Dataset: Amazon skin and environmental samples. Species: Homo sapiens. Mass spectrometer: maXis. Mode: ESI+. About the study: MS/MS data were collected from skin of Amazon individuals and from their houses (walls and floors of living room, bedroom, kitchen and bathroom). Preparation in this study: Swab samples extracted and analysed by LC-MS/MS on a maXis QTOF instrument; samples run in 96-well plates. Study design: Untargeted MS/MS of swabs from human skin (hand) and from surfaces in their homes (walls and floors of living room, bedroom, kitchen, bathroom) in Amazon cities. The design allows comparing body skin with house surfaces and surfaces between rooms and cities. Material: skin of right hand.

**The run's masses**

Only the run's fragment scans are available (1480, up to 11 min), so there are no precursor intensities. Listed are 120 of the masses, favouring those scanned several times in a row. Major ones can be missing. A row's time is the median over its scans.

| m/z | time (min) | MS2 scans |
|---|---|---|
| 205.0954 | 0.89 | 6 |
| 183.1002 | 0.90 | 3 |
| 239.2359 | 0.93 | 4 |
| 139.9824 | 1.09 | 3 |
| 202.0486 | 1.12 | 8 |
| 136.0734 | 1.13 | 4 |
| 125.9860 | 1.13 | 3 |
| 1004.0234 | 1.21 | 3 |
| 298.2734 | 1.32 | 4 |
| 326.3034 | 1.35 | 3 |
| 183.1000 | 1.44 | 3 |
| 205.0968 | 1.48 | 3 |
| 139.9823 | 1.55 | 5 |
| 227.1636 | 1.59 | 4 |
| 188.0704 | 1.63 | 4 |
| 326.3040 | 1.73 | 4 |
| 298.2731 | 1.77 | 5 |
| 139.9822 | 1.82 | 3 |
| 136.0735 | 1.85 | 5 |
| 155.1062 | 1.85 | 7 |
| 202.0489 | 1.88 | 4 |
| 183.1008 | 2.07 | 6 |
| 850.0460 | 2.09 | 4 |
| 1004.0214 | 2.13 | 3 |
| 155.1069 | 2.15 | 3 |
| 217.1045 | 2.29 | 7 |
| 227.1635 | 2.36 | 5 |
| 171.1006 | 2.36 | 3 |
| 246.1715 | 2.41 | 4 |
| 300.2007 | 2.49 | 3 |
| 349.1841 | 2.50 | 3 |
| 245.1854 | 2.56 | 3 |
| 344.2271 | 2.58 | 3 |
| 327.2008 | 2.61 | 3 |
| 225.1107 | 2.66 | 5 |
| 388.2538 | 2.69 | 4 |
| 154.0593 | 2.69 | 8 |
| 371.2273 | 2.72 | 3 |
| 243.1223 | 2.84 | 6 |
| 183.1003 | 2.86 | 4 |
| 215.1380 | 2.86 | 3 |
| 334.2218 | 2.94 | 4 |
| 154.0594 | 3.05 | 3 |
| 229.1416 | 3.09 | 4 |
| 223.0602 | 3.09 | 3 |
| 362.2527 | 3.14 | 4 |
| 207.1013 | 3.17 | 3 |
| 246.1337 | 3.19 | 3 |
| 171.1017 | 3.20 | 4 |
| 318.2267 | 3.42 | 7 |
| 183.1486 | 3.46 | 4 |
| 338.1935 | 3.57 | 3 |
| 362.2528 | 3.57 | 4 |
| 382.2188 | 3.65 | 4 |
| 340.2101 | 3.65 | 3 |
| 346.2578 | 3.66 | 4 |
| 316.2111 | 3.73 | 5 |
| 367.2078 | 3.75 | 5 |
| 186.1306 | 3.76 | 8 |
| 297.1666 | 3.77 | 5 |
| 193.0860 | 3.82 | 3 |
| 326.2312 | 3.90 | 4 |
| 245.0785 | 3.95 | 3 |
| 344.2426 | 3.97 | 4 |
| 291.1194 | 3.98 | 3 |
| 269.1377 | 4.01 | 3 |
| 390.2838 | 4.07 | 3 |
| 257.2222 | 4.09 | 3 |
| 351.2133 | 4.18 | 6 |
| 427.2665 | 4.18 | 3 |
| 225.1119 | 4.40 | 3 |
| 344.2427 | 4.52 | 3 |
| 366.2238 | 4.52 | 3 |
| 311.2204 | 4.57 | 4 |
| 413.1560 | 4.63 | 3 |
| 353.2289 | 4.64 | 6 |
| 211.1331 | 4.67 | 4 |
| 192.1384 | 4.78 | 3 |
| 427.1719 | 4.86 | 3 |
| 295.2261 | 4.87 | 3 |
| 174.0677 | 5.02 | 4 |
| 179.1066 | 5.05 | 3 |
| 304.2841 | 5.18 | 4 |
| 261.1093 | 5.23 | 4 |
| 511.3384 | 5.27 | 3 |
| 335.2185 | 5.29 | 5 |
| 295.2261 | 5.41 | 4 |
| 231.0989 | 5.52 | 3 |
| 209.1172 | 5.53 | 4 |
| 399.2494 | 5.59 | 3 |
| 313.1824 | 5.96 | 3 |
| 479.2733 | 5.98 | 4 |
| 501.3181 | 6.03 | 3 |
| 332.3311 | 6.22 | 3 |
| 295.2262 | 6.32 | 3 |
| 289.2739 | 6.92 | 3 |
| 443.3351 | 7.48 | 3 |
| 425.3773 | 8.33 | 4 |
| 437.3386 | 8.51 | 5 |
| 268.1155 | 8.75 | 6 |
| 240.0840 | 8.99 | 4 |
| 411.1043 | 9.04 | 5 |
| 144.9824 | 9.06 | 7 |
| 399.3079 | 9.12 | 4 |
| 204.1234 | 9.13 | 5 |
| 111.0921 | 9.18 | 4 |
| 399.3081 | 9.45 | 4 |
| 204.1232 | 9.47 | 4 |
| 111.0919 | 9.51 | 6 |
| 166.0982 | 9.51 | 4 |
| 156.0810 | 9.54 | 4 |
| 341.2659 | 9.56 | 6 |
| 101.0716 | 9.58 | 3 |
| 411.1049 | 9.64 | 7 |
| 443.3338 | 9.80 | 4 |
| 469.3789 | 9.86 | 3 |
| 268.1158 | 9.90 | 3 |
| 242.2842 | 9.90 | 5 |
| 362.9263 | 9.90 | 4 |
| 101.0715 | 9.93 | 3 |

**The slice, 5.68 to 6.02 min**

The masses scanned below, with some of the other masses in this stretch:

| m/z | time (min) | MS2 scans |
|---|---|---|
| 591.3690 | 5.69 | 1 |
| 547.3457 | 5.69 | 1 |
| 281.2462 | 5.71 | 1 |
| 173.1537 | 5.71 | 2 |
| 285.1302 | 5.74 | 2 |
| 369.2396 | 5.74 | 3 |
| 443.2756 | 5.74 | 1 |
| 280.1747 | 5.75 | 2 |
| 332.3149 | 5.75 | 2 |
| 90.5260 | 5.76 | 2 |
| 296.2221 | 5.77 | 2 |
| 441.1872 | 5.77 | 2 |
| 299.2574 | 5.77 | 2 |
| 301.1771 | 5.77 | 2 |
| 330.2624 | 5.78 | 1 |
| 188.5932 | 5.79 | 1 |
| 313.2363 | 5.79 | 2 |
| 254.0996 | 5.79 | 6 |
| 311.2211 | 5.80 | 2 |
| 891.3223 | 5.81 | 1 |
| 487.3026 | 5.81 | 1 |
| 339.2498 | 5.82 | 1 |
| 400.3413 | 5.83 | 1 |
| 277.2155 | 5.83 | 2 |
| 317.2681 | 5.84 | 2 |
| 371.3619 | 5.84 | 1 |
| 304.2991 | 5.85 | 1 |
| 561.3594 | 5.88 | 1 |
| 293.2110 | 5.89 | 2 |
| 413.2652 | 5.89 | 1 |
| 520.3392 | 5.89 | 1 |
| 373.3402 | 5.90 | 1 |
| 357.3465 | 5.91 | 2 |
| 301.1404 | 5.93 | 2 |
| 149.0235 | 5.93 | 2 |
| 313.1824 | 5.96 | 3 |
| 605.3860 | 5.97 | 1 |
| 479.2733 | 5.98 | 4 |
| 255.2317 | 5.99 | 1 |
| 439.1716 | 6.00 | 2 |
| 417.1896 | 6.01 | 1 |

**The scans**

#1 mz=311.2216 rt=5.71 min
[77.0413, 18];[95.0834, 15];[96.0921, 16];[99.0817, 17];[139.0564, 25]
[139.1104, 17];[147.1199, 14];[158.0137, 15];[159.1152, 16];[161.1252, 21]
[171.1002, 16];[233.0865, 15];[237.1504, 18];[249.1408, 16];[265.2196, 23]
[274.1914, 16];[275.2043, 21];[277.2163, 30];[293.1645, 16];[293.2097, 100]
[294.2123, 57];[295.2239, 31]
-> The ion is C18H31O4+. This scan alone may not settle the call. Some main peaks are unassigned, so the spectrum may be mixed.

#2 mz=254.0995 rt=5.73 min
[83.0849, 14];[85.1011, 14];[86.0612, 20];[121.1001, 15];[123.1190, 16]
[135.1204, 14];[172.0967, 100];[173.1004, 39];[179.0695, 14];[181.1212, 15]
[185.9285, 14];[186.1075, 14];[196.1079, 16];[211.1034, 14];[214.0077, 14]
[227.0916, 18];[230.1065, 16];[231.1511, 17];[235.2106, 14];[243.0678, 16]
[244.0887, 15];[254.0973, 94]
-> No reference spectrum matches. No confident formula. By mass alone: 85.1011 C6H13+, 83.0849 C6H11+.

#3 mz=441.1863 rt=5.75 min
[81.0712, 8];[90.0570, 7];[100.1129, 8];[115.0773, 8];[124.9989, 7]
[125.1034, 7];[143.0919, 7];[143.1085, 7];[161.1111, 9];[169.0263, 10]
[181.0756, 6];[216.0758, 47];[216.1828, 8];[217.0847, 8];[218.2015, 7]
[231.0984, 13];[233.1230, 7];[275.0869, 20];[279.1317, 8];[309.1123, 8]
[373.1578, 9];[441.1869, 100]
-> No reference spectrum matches. Candidate ion formulas, none certain: C19H26N6NaO5+ 0.45. Mass differences fit C6H10O5 to 279.1317. By mass alone: 143.0919 C5H11N4O+, 100.1129 C6H14N+.

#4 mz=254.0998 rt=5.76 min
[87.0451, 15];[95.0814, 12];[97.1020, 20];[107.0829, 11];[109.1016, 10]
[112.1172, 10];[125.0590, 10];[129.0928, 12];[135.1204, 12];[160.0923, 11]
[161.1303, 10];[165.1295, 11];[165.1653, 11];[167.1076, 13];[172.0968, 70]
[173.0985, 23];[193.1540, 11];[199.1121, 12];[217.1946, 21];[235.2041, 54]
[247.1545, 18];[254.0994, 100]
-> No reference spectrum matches. No confident formula. By mass alone: 97.1020 C7H13+, 87.0451 C4H7O2+.

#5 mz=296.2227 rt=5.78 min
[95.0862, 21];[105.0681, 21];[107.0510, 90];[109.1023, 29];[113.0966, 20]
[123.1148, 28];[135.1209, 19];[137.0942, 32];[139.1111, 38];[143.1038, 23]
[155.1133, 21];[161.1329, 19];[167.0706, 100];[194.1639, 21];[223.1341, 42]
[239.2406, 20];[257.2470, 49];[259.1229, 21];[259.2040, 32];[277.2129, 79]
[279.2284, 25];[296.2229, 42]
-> Best ion formula, uncertain: C17H30NO3+. Some main peaks are unassigned, so the spectrum may be mixed.

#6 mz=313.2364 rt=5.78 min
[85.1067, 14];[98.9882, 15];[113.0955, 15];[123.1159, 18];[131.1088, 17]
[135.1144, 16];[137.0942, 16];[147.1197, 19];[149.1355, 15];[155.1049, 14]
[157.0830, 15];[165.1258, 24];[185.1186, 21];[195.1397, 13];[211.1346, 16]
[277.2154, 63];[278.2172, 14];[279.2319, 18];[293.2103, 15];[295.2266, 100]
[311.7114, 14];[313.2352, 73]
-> Best ion formula, uncertain: C18H33O4+.

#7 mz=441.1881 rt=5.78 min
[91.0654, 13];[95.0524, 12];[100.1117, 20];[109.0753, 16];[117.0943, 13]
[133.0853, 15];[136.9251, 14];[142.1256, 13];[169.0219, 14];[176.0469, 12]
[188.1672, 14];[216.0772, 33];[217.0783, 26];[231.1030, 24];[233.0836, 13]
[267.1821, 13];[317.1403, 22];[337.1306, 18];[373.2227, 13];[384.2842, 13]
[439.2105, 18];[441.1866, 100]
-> The ion is C23H30NaO7+. This scan alone may not settle the call. Some main peaks are unassigned, so the spectrum may be mixed.

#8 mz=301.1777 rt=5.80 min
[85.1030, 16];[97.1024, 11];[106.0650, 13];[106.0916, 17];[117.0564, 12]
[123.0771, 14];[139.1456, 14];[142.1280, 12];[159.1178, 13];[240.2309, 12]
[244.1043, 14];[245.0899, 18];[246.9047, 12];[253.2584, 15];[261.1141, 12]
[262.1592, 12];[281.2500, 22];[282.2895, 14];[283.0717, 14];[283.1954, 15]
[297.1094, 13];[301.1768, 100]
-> Best ion formula, uncertain: C17H26NaO3+. This ion alone may not settle the call. Some main peaks are unassigned, so the spectrum may be mixed.

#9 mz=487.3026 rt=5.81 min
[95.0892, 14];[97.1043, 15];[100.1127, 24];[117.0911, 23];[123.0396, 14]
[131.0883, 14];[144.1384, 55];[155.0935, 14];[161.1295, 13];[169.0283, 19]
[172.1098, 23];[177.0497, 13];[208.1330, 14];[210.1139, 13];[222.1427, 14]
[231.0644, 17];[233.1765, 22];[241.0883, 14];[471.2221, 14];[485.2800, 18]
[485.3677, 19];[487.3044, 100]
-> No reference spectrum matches. Candidate ion formulas, none certain: C24H43N2O8+ 0.11. By mass alone: 100.1127 C6H14N+.

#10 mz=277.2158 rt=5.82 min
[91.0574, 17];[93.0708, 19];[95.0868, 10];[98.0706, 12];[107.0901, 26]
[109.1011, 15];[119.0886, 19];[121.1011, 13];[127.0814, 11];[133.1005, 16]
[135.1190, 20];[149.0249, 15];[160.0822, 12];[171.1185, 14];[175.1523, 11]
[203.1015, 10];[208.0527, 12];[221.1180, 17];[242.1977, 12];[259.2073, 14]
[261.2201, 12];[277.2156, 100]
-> The ion is C18H29O2+.

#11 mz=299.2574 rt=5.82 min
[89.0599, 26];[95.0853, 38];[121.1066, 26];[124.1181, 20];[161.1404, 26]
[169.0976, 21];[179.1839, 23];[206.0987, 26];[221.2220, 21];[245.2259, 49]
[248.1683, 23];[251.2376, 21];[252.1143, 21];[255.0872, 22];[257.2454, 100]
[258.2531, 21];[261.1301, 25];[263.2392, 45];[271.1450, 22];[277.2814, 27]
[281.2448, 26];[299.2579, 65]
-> Best ion formula, uncertain: C18H35O3+. Some main peaks are unassigned, so the spectrum may be mixed.

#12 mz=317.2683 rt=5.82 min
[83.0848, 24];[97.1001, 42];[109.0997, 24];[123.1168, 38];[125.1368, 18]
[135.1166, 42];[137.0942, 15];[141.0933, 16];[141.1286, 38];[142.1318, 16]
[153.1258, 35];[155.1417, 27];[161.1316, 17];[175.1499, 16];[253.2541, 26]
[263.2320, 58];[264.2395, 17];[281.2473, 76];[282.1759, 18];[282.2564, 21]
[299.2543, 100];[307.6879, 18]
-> The ion is C18H37O4+. This scan alone may not settle the call.

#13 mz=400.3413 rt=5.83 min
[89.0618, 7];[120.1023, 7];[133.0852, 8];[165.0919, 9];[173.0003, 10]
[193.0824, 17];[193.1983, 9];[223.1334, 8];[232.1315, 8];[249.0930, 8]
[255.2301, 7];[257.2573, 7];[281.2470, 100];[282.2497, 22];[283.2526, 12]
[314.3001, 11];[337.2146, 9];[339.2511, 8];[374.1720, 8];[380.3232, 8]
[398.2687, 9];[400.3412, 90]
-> Best ion formula, uncertain: C23H46NO4+.
Assigned peaks:
- m/z 120.1023 C5H14NO2+
- m/z 165.0919 C10H13O2+
- m/z 281.2470 C18H33O2+
- m/z 400.3412 C23H46NO4+ (precursor)

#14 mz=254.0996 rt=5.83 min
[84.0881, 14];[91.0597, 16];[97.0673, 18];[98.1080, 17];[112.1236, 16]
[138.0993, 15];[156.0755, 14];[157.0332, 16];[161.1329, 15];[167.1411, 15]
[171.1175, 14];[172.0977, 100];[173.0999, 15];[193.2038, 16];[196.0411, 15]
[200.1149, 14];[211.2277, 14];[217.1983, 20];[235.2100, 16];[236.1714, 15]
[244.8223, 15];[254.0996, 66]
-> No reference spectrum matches. No confident formula. By mass alone: 172.0977 C8H14NO3+.

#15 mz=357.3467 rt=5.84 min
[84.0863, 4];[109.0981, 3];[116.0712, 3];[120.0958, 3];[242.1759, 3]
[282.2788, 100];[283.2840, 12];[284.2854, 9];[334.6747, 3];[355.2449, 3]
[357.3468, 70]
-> Best ion formula, uncertain: C21H45N2O2+.
Assigned peaks:
- m/z 282.2788 C18H36NO+ (loss of C3H9NO)
- m/z 357.3468 C21H45N2O2+ (precursor)

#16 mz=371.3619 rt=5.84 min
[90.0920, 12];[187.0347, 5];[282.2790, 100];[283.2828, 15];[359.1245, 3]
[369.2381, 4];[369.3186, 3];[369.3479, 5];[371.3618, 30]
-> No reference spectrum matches. Candidate ion formulas, none certain: C22H47N2O2+ 0.13. By mass alone: 90.0920 C4H12NO+.

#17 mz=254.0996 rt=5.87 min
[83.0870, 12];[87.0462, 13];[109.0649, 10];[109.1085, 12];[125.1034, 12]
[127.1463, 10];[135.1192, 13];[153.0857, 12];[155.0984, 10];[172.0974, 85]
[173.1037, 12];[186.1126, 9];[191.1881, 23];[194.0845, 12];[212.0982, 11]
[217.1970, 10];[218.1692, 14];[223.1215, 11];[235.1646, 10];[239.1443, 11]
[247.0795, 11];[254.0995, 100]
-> Best ion formula, uncertain: C10H17NNaO5+.

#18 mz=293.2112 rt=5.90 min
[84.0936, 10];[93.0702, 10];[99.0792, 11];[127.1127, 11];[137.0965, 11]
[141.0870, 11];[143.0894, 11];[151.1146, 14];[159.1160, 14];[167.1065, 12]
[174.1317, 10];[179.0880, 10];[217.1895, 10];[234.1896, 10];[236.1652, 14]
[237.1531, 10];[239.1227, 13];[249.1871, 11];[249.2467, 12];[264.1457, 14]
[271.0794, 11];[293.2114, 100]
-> Best ion formula, uncertain: C18H29O3+.

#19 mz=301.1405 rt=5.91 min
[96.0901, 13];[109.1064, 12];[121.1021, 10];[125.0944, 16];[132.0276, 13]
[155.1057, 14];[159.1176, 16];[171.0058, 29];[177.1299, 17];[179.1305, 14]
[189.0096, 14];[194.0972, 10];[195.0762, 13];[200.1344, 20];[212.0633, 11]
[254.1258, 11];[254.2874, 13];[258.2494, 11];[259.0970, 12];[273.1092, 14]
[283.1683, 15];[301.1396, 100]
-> The ion is C16H22NaO4+. This ion alone may not settle the call.

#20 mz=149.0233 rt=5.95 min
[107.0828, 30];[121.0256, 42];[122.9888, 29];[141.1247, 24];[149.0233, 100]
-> Best ion formula, uncertain: C8H5O3+.

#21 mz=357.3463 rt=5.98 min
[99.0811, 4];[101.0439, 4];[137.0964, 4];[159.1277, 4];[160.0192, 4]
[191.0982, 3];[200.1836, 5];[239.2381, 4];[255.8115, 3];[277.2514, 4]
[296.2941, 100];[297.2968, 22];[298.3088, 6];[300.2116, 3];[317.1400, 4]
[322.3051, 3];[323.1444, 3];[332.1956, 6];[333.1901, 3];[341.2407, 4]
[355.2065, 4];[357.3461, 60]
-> Best ion formula, uncertain: C21H45N2O2+. This scan alone may not settle the call.
Assigned peaks:
- m/z 137.0964 C9H13O+
- m/z 296.2941 C19H38NO+ (loss of C2H7NO)
- m/z 298.3088 C19H40NO+ (loss of C2H5NO)
- m/z 357.3461 C21H45N2O2+ (precursor)

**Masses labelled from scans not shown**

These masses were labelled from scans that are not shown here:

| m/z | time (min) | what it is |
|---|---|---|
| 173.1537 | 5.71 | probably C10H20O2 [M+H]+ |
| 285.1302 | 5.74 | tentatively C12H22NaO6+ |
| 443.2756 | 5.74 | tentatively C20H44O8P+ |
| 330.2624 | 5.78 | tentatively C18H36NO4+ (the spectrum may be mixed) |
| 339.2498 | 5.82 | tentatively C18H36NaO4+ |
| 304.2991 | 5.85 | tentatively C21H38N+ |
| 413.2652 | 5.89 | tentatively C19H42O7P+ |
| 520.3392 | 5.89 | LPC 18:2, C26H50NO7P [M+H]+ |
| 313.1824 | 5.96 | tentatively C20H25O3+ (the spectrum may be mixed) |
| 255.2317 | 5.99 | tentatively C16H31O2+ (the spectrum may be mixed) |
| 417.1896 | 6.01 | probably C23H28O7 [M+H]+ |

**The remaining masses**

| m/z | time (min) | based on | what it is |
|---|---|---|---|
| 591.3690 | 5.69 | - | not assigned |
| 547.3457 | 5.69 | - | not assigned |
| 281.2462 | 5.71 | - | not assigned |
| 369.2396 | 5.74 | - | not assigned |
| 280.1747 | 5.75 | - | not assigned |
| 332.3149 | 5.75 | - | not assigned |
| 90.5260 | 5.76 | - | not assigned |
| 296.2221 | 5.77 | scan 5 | tentatively C17H30NO3+ (the spectrum may be mixed) |
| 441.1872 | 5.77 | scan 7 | probably C23H30NaO7+ (the spectrum may be mixed) |
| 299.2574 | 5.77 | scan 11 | tentatively C18H35O3+ (the spectrum may be mixed) |
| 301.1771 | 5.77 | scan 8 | tentatively C17H26NaO3+ (the spectrum may be mixed) |
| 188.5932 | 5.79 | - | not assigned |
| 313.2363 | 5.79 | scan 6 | tentatively C18H33O4+ |
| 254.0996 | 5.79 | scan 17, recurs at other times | tentatively C10H17NNaO5+ (perhaps background, or a peak's tail) |
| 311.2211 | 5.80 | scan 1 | probably C18H31O4+ (the spectrum may be mixed) |
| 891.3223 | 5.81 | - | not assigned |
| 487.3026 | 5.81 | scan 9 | not assigned |
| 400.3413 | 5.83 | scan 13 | tentatively C23H46NO4+ |
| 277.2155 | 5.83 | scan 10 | probably C18H29O2+ |
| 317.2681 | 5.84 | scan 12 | probably C18H37O4+ |
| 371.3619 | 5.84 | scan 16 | not assigned |
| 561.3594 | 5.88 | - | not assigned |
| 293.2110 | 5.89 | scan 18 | tentatively C18H29O3+ |
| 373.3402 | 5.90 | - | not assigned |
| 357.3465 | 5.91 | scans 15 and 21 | tentatively C21H45N2O2+ |
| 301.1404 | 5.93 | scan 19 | probably C16H22NaO4+ |
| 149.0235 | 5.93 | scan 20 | tentatively C8H5O3+ |
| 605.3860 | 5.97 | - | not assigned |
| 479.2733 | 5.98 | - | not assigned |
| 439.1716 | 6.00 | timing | probably [M+Na]+ of the molecule that gives 417.1896 (C23H28O7) |

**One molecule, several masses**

- At 6.01 min, 2 masses probably come from one molecule, C23H28O7: 417.1896 [M+H]+ and 439.1716 [M+Na]+.